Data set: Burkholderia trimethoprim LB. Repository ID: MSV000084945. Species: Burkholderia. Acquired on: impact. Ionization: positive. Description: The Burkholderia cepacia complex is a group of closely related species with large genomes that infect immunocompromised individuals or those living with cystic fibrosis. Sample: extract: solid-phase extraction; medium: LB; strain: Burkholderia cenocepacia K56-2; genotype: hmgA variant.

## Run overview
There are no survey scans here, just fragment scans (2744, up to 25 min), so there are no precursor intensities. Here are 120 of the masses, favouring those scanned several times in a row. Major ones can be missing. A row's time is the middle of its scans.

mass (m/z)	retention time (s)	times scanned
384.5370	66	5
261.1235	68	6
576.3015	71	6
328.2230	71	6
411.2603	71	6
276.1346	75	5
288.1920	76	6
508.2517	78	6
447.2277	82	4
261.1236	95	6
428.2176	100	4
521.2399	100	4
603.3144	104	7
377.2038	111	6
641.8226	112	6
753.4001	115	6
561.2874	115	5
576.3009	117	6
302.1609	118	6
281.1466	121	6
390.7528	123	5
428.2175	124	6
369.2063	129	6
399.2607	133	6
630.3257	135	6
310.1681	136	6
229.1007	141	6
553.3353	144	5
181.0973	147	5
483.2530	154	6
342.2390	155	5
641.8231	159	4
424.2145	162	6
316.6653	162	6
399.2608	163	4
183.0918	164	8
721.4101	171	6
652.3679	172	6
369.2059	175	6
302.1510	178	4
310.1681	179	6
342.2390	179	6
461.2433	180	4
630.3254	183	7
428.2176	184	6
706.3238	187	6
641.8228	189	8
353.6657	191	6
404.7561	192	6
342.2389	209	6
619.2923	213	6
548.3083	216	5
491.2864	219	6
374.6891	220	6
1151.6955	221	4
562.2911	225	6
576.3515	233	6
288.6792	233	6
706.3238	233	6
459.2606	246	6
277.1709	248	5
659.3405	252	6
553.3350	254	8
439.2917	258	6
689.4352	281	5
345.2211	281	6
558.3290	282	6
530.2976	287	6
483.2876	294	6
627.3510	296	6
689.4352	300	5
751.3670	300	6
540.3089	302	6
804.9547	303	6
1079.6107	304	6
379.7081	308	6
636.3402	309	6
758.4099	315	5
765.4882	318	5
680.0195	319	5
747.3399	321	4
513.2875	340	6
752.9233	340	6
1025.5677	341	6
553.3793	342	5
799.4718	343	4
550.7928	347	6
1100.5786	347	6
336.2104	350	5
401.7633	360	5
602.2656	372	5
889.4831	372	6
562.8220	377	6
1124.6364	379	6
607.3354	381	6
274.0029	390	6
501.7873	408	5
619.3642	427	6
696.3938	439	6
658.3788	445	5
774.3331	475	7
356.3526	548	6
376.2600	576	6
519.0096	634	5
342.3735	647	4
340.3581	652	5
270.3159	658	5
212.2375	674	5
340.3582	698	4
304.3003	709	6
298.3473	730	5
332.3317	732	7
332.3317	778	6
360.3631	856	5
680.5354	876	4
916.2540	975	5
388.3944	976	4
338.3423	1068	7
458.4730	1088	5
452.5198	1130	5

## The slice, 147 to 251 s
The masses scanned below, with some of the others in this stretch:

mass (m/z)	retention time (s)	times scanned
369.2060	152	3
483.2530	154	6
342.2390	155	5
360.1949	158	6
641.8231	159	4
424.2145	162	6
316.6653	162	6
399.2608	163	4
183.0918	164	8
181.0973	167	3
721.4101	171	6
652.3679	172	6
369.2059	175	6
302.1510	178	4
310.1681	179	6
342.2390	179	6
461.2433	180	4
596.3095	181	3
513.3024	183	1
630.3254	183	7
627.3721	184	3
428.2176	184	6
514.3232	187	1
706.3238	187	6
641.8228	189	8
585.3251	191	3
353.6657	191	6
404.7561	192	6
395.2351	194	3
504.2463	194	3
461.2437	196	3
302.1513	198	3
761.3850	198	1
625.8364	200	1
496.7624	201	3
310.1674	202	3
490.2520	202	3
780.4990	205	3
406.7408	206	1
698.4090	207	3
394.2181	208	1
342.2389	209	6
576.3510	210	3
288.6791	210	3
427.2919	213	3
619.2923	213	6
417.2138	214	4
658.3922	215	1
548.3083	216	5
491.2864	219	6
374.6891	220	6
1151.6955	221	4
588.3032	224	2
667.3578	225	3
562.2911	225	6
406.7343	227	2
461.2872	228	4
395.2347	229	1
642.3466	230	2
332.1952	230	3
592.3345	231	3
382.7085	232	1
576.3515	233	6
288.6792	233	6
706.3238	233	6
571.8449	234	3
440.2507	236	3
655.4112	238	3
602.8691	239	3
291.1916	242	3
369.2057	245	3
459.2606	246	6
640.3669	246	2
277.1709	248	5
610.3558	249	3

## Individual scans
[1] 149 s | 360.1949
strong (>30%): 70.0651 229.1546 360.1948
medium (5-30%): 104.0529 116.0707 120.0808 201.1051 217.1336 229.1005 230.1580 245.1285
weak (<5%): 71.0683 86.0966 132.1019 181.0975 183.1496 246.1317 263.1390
Ion formula C16H30N3O4S+; adduct and structure open.
Fragment ions:
- 70.0651 C4H8N+
- 104.0529 C4H10NS+
- 116.0707 C5H10NO2+
- 181.0975 C9H13N2O2+
- 201.1051 C9H17N2OS+
- 217.1336 C13H17N2O+
- 229.1005 C10H17N2O2S+
- 229.1546 C11H21N2O3+
- 245.1285 C14H17N2O2+
- 263.1390 C14H19N2O3+
- 360.1948 precursor

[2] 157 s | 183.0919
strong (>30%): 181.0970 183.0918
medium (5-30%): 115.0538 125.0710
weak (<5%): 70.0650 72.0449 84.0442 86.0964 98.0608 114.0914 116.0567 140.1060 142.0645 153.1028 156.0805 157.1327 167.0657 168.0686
[M+H]+ of C12H10N2: Harman, Cc1nccc2c1[nH]c1ccccc12.

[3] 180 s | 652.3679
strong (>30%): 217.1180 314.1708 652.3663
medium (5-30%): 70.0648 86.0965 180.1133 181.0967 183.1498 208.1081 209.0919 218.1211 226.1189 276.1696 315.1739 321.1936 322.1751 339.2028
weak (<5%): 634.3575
Likely formula C30H49N7O9 ([M+H]+, ion C30H50N7O9+). Likely class: Polypeptides.
Candidates for C30H49N7O9 [M+H]+, with the chance of each:
- CC(C)CC(NC(=O)C1CCCN1C(=O)C(N)CCC(N)=O)C(=O)N1CCCC1C(=O)N1CCCC1C(=O)NC(C(=O)O)C(C)O (in silico): 0.16
- other: 0.84
Fragment ions:
- 70.0648 C4H8N+
- 86.0965 C5H12N+
- 180.1133 C9H14N3O+
- 181.0967 C9H13N2O2+
- 208.1081 C10H14N3O2+
- 209.0919 C10H13N2O3+
- 217.1180 C9H17N2O4+
- 226.1189 C10H16N3O3+
- 276.1696 C15H22N3O2+
- 314.1708 C14H24N3O5+
- 322.1751 C16H24N3O4+
- 339.2028 C16H27N4O4+
- 652.3663 precursor

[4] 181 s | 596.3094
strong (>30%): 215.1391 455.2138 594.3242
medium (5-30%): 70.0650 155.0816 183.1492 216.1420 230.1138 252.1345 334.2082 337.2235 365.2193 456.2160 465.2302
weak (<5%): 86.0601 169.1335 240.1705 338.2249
Low-mass fragments fit 155.0816 C7H11N2O2+, 70.0650 C4H8N+. Commonly read as 70.0650 (proline immonium), though other structures fit. No formula scored well. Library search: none.

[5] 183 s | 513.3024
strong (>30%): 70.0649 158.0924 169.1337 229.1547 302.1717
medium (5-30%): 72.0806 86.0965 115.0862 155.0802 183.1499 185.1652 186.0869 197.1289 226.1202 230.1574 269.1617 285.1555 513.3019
Likely formula C23H40N6O7 ([M+H]+, ion C23H41N6O7+).
Candidates for C23H40N6O7 [M+H]+, with the chance of each:
- CCC(C)C(NC(=O)C1CCCN1C(=O)C(NC(=O)C(C)NC(=O)C(N)CC(N)=O)C(C)C)C(=O)O (in silico): 0.10
- CC(C)CC(NC(=O)C1CCCN1C(=O)C(NC(=O)C(C)NC(=O)C(N)CC(N)=O)C(C)C)C(=O)O (in silico): 0.04
- other: 0.86
Fragment ions:
- 70.0649 C4H8N+
- 72.0806 C4H10N+
- 86.0965 C5H12N+
- 115.0862 C5H11N2O+
- 158.0924 C6H12N3O2+
- 169.1337 C9H17N2O+
- 185.1652 C10H21N2O+
- 186.0869 C7H12N3O3+
- 197.1289 C10H17N2O2+
- 229.1547 C11H21N2O3+
- 269.1617 C14H23NO4+•
- 285.1555 C12H21N4O4+
- 302.1717 C13H24N3O5+
- 513.3019 precursor

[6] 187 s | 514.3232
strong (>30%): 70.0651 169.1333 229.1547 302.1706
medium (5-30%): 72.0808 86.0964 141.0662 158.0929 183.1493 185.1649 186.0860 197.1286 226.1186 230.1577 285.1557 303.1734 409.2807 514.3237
Low-mass fragments fit 169.1333 C9H17N2O+, 141.0662 C6H9N2O2+, 86.0964 C5H12N+, 72.0808 C4H10N+, 70.0651 C4H8N+. Commonly read as 86.0964 (leucine or isoleucine immonium), 70.0651 (proline immonium), though other structures fit. No formula scored well. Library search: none.

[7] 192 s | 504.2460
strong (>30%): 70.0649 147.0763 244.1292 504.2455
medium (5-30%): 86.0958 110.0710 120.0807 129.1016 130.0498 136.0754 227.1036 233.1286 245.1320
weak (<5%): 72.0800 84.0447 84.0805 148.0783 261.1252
Ion formula C24H34N5O7+; adduct and structure open.
Fragment ions:
- 70.0649 C4H8N+
- 84.0805 C5H10N+
- 86.0958 C5H12N+
- 110.0710 C5H8N3+
- 129.1016 C6H13N2O+
- 130.0498 C5H8NO3+
- 136.0754 C8H10NO+
- 147.0763 C5H11N2O3+
- 233.1286 C13H17N2O2+
- 244.1292 C10H18N3O4+
- 504.2455 precursor

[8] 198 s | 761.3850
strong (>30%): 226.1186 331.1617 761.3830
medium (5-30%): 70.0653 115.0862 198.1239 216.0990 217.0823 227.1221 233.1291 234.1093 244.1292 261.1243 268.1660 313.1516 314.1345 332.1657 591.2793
Likely formula C35H52N8O11 ([M+H]+, ion C35H53N8O11+).
Fragment ions:
- 70.0653 C4H8N+
- 115.0862 C5H11N2O+
- 198.1239 C9H16N3O2+
- 216.0990 C9H10N7+
- 226.1186 C10H16N3O3+
- 233.1291 C13H17N2O2+
- 234.1093 C9H12N7O+
- 244.1292 C10H18N3O4+
- 268.1660 C13H22N3O3+
- 313.1516 C14H17N8O+
- 314.1345 C13H20N3O6+

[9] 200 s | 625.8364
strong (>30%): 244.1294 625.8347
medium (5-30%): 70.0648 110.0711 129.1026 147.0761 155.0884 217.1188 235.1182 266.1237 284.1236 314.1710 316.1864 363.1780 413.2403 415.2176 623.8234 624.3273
Low-mass fragments fit 147.0761 C5H11N2O3+, 129.1026 C6H13N2O+, 110.0711 C5H8N3+, 70.0648 C4H8N+. Commonly read as 110.0711 (histidine immonium), 70.0648 (proline immonium), though other structures fit. No formula scored well. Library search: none.

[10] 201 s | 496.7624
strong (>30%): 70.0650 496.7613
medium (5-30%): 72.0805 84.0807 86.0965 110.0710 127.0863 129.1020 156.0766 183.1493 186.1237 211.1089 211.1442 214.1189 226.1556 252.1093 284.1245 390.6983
Low-mass fragments fit 156.0766 C6H10N3O2+, 129.1020 C6H13N2O+, 127.0863 C6H11N2O+, 110.0710 C5H8N3+, 86.0965 C5H12N+, 84.0807 C5H10N+, 72.0805 C4H10N+, 70.0650 C4H8N+. Commonly read as 110.0710 (histidine immonium), 86.0965 (leucine or isoleucine immonium), 70.0650 (proline immonium), though other structures fit. No formula scored well. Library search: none.

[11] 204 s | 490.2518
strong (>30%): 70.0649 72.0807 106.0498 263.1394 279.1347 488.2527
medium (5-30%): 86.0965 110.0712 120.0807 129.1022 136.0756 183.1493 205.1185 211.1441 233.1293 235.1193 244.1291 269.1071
Low-mass fragments fit 136.0756 C8H10NO+, 129.1022 C6H13N2O+, 110.0712 C5H8N3+, 106.0498 C3H8NO3+, 86.0965 C5H12N+, 72.0807 C4H10N+, 70.0649 C4H8N+. Commonly read as 136.0756 (tyrosine immonium), 110.0712 (histidine immonium), 86.0965 (leucine or isoleucine immonium), though other structures fit. No formula scored well. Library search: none.

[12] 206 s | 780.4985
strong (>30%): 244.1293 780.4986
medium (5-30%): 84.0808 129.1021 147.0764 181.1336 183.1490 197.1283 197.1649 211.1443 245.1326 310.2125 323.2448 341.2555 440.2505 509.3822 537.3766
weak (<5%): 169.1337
Likely formula C37H65N9O9 ([M+H]+, ion C37H66N9O9+). Likely class: Polypeptides.
Candidates for C37H65N9O9 [M+H]+, with the chance of each:
- CC(C)CC(NC(=O)C(NC(=O)C(N)CCCCN)C(C)C)C(=O)N1CCCC1C(=O)NC(C(=O)N1CCCC1C(=O)NC(CCC(N)=O)C(=O)O)C(C)C: 0.48
- other: 0.52
Fragment ions:
- 84.0808 C5H10N+
- 129.1021 C6H13N2O+
- 147.0764 C5H11N2O3+
- 169.1337 C9H17N2O+
- 181.1336 C10H17N2O+
- 197.1283 C10H17N2O2+
- 197.1649 C11H21N2O+
- 211.1443 C11H19N2O2+
- 310.2125 C16H28N3O3+
- 323.2448 C17H31N4O2+
- 440.2505 C20H34N5O6+
- 780.4986 precursor

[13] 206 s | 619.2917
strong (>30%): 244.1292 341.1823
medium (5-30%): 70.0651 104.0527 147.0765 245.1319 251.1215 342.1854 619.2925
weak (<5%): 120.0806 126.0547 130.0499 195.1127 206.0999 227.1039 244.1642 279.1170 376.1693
Likely formula C29H42N6O7S ([M+H]+, ion C29H43N6O7S+).
Candidates for C29H42N6O7S [M+H]+, with the chance of each:
- CSCCC(N)C(=O)NC(Cc1ccccc1)C(=O)N1CCCC1C(=O)N1CCCC1C(=O)NC(CCC(N)=O)C(=O)O (in silico): 0.22
- other: 0.78
Fragment ions:
- 70.0651 C4H8N+
- 104.0527 C4H10NS+
- 126.0547 C6H8NO2+
- 147.0765 C5H11N2O3+
- 206.0999 C12H16NS+
- 244.1292 C10H18N3O4+
- 251.1215 C13H19N2OS+
- 341.1823 C15H25N4O5+
- 619.2925 precursor

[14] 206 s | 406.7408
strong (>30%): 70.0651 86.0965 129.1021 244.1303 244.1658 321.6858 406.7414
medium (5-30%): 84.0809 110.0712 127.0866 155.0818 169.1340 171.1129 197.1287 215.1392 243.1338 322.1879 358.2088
Low-mass fragments fit 171.1129 C8H15N2O2+, 169.1340 C9H17N2O+, 155.0818 C7H11N2O2+, 129.1021 C6H13N2O+, 127.0866 C6H11N2O+, 110.0712 C5H8N3+, 86.0965 C5H12N+, 84.0809 C5H10N+, 70.0651 C4H8N+. Commonly read as 110.0712 (histidine immonium), 86.0965 (leucine or isoleucine immonium), 84.0809 (lysine or pipecolate immonium), though other structures fit. No formula scored well. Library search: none.

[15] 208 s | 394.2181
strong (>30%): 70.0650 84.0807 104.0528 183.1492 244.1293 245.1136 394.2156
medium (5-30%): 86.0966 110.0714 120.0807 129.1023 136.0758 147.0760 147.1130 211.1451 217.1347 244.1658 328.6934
Low-mass fragments fit 147.1130 C6H15N2O2+, 147.0760 C5H11N2O3+, 136.0758 C8H10NO+, 129.1023 C6H13N2O+, 110.0714 C5H8N3+, 86.0966 C5H12N+, 84.0807 C5H10N+, 70.0650 C4H8N+. Commonly read as 136.0758 (tyrosine immonium), 110.0714 (histidine immonium), 86.0966 (leucine or isoleucine immonium), though other structures fit. No formula scored well. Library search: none.

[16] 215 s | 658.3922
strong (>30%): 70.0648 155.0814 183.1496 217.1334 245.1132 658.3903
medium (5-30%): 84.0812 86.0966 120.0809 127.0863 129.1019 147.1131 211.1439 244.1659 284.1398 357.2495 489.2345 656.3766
Best ion formula, uncertain: C33H52N7O7+.
Fragment ions:
- 70.0648 C4H8N+
- 84.0812 C5H10N+
- 86.0966 C5H12N+
- 127.0863 C6H11N2O+
- 129.1019 C6H13N2O+
- 147.1131 C6H15N2O2+
- 155.0814 C7H11N2O2+
- 211.1439 C11H19N2O2+
- 217.1334 C13H17N2O+
- 244.1659 C11H22N3O3+
- 245.1132 C10H17N2O5+
- 284.1398 C16H18N3O2+
- 357.2495 C17H33N4O4+
- 489.2345 C24H33N4O7+
- 658.3903 precursor

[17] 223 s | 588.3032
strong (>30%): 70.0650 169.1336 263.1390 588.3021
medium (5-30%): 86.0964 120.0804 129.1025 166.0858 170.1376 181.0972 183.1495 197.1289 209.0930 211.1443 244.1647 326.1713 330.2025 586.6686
Likely formula C29H41N5O8 ([M+H]+, ion C29H42N5O8+).
Candidates for C29H41N5O8 [M+H]+, with the chance of each:
- CC(C)C(NC(=O)C1CCCN1)C(=O)NC(CCC(=O)O)C(=O)N1CCCC1C(=O)NC(Cc1ccccc1)C(=O)O: 0.50
- other: 0.50
Fragment ions:
- 70.0650 C4H8N+
- 86.0964 C5H12N+
- 129.1025 C6H13N2O+
- 166.0858 C9H12NO2+
- 169.1336 C9H17N2O+
- 181.0972 C9H13N2O2+
- 197.1289 C10H17N2O2+
- 211.1443 C11H19N2O2+
- 244.1647 C11H22N3O3+
- 263.1390 C14H19N2O3+
- 326.1713 C15H24N3O5+
- 330.2025 C15H28N3O5+
- 588.3021 precursor

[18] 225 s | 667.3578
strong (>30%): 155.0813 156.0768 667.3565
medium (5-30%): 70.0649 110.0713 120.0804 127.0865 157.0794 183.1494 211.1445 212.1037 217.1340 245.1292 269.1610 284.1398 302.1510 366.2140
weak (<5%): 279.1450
Likely formula C33H46N8O7 ([M+H]+, ion C33H47N8O7+). Likely class: Polypeptides.
Fragment ions:
- 70.0649 C4H8N+
- 110.0713 C5H8N3+
- 127.0865 C6H11N2O+
- 155.0813 C7H11N2O2+
- 156.0768 C6H10N3O2+
- 211.1445 C11H19N2O2+
- 217.1340 C13H17N2O+
- 245.1292 C14H17N2O2+
- 269.1610 C12H21N4O3+
- 279.1450 C13H19N4O3+
- 284.1398 C16H18N3O2+
- 366.2140 C17H28N5O4+
- 667.3565 precursor

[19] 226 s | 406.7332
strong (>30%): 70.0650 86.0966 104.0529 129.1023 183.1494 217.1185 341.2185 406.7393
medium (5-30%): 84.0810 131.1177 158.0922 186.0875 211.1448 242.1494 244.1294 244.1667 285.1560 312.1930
Low-mass fragments fit 158.0922 C6H12N3O2+, 131.1177 C6H15N2O+, 129.1023 C6H13N2O+, 86.0966 C5H12N+, 84.0810 C5H10N+, 70.0650 C4H8N+. Commonly read as 86.0966 (leucine or isoleucine immonium), 84.0810 (lysine or pipecolate immonium), 70.0650 (proline immonium), though other structures fit. No formula scored well. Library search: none.

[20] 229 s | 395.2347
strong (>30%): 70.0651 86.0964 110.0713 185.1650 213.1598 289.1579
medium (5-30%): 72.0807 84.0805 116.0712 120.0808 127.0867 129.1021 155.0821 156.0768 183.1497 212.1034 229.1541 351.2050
Low-mass fragments fit 156.0768 C6H10N3O2+, 129.1021 C6H13N2O+, 127.0867 C6H11N2O+, 110.0713 C5H8N3+, 86.0964 C5H12N+, 84.0805 C5H10N+, 72.0807 C4H10N+, 70.0651 C4H8N+. Commonly read as 110.0713 (histidine immonium), 86.0964 (leucine or isoleucine immonium), 84.0805 (lysine or pipecolate immonium), though other structures fit. No formula scored well. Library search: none.

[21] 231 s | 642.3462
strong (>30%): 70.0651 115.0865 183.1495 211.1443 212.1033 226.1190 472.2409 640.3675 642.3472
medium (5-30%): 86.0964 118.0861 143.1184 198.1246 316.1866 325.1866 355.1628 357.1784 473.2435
Likely formula C28H47N7O10 ([M+H]+, ion C28H48N7O10+).
Fragment ions:
- 70.0651 C4H8N+
- 86.0964 C5H12N+
- 115.0865 C5H11N2O+
- 118.0861 C5H12NO2+
- 143.1184 C7H15N2O+
- 211.1443 C11H19N2O2+
- 212.1033 C9H14N3O3+
- 226.1190 C10H16N3O3+
- 316.1866 C14H26N3O5+
- 325.1866 C15H25N4O4+
- 355.1628 C17H25NO7+•
- 472.2409 C20H34N5O8+
- 642.3472 precursor

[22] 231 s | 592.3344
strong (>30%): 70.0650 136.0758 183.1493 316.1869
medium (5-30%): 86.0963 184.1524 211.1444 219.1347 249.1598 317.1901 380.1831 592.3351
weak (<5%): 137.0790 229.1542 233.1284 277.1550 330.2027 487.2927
Likely formula C29H45N5O8 ([M+H]+, ion C29H46N5O8+). Likely class: Polypeptides.
Candidates for C29H45N5O8 [M+H]+, with the chance of each:
- Gluten exorphin C, CCC(C)C(NC(=O)C1CCCN1C(=O)C(N)Cc1ccc(O)cc1)C(=O)NC(CO)C(=O)NC(CC(C)C)C(=O)O: 0.14
- CCC(C)C(NC(=O)C1CCCN1C(=O)C(NC(=O)C(N)Cc1ccc(O)cc1)C(C)C)C(=O)NC(C(=O)O)C(C)O (in silico): 0.03
- other: 0.83
Fragment ions:
- 70.0650 C4H8N+
- 86.0963 C5H12N+
- 136.0758 C8H10NO+
- 211.1444 C11H19N2O2+
- 219.1347 C9H19N2O4+
- 233.1284 C13H17N2O2+
- 249.1598 C14H21N2O2+
- 277.1550 C15H21N2O3+
- 316.1869 C14H26N3O5+
- 330.2027 C15H28N3O5+
- 380.1831 C20H28O7+•
- 592.3351 precursor

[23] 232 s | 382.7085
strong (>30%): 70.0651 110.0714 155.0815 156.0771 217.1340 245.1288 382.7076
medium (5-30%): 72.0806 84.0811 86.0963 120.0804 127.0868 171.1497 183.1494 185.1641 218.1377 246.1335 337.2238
Low-mass fragments fit 156.0771 C6H10N3O2+, 155.0815 C7H11N2O2+, 127.0868 C6H11N2O+, 110.0714 C5H8N3+, 86.0963 C5H12N+, 84.0811 C5H10N+, 72.0806 C4H10N+, 70.0651 C4H8N+. Commonly read as 110.0714 (histidine immonium), 70.0651 (proline immonium), though other structures fit. No formula scored well. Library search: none.

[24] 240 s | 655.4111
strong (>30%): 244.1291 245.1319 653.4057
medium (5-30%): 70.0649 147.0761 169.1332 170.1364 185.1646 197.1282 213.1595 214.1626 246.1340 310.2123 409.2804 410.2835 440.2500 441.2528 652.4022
Low-mass fragments fit 169.1332 C9H17N2O+, 147.0761 C5H11N2O3+, 70.0649 C4H8N+. Commonly read as 70.0649 (proline immonium), though other structures fit. No formula scored well. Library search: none.

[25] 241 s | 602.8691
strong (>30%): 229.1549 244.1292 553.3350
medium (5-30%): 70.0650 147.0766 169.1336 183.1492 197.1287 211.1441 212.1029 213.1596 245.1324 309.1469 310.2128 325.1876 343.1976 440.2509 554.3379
Low-mass fragments fit 169.1336 C9H17N2O+, 147.0766 C5H11N2O3+, 70.0650 C4H8N+. No formula scored well. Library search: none.

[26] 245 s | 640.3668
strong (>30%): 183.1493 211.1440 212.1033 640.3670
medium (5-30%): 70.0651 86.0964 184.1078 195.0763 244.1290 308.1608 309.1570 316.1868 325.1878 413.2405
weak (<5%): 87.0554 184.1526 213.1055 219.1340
Likely formula C29H49N7O9 ([M+H]+, ion C29H50N7O9+). Likely class: Polypeptides.
Fragment ions:
- 70.0651 C4H8N+
- 86.0964 C5H12N+
- 87.0554 C3H7N2O+
- 184.1078 C8H14N3O2+
- 195.0763 C9H11N2O3+
- 211.1440 C11H19N2O2+
- 212.1033 C9H14N3O3+
- 219.1340 C9H19N2O4+
- 244.1290 C10H18N3O4+
- 309.1570 C16H23NO5+•
- 640.3670 precursor

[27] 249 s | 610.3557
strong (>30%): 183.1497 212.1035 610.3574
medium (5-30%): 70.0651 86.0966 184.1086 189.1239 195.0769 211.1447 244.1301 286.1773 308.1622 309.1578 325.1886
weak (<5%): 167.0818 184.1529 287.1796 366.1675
Tentatively CCC(C)C(N)C(=O)N1CCCC1C(=O)NC(CC(N)=O)C(=O)N1CCCC1C(=O)NC(C(=O)NCC(=O)O)C(C)CC or a related isomer (C28H47N7O8, [M+H]+).
Fragment ions:
- 70.0651 C4H8N+
- 86.0966 C5H12N+
- 167.0818 C8H11N2O2+
- 184.1086 C8H14N3O2+
- 189.1239 C8H17N2O3+
- 195.0769 C9H11N2O3+
- 211.1447 C11H19N2O2+
- 212.1035 C9H14N3O3+
- 244.1301 C11H14N7+
- 286.1773 C14H20N7+
- 308.1622 C16H18N7+
- 366.1675 C19H26O7+•
- 610.3574 precursor

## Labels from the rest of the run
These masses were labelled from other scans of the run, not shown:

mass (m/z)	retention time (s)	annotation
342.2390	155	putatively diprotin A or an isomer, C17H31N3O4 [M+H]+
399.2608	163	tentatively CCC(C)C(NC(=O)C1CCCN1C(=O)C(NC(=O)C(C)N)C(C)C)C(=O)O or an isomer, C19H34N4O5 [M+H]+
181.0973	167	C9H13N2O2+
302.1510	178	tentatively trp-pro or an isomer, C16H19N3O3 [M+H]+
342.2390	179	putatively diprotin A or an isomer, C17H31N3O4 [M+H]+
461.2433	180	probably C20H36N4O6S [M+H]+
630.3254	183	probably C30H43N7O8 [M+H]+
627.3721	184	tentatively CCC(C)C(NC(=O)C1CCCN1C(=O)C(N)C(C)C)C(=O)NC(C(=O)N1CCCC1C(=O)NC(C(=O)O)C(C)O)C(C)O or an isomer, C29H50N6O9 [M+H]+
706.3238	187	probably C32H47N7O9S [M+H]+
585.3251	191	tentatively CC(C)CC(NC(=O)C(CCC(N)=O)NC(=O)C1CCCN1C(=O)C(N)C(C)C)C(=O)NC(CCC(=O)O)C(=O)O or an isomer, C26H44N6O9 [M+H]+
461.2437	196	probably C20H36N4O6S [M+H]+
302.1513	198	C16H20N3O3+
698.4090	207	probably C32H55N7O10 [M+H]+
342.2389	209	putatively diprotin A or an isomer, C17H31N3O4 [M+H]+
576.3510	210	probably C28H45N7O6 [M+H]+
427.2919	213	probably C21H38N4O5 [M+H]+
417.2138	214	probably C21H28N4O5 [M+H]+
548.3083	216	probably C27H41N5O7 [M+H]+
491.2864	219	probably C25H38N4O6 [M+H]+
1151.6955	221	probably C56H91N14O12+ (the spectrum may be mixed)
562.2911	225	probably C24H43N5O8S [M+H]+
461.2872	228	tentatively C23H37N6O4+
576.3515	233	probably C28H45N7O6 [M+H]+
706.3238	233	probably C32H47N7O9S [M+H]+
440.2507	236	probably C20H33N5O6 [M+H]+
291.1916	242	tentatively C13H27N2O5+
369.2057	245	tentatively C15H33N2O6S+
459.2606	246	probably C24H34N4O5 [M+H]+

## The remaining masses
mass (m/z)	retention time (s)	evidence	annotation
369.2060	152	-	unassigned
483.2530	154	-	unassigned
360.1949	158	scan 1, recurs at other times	C16H30N3O4S+ (perhaps background, or a peak's tail)
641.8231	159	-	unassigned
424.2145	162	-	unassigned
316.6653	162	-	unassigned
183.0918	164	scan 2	likely Harman, C12H10N2 [M+H]+
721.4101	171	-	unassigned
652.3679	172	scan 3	probably C30H49N7O9 [M+H]+
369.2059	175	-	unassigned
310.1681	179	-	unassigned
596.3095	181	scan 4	unassigned
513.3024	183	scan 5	probably C23H40N6O7 [M+H]+
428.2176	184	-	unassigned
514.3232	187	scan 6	unassigned
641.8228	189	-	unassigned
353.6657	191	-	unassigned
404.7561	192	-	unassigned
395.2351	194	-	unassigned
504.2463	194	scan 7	C24H34N5O7+
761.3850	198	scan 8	probably C35H52N8O11 [M+H]+
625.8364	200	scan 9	unassigned
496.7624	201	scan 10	unassigned
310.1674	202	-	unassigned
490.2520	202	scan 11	unassigned
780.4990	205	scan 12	probably C37H65N9O9 [M+H]+
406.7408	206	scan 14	unassigned
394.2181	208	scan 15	unassigned
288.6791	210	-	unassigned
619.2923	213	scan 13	probably C29H42N6O7S [M+H]+
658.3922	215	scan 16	tentatively C33H52N7O7+
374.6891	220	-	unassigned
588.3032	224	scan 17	probably C29H41N5O8 [M+H]+
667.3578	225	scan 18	probably C33H46N8O7 [M+H]+
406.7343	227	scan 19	unassigned
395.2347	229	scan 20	unassigned
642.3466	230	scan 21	probably C28H47N7O10 [M+H]+
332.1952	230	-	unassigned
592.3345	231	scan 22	probably C29H45N5O8 [M+H]+
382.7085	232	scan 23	unassigned
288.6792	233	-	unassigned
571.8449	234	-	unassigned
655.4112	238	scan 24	unassigned
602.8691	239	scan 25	unassigned
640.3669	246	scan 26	probably C29H49N7O9 [M+H]+
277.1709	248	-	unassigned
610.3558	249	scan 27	tentatively CCC(C)C(N)C(=O)N1CCCC1C(=O)NC(CC(N)=O)C(=O)N1CCCC1C(=O)NC(C(=O)NCC(=O)O)C(C)CC or an isomer, C28H47N7O8 [M+H]+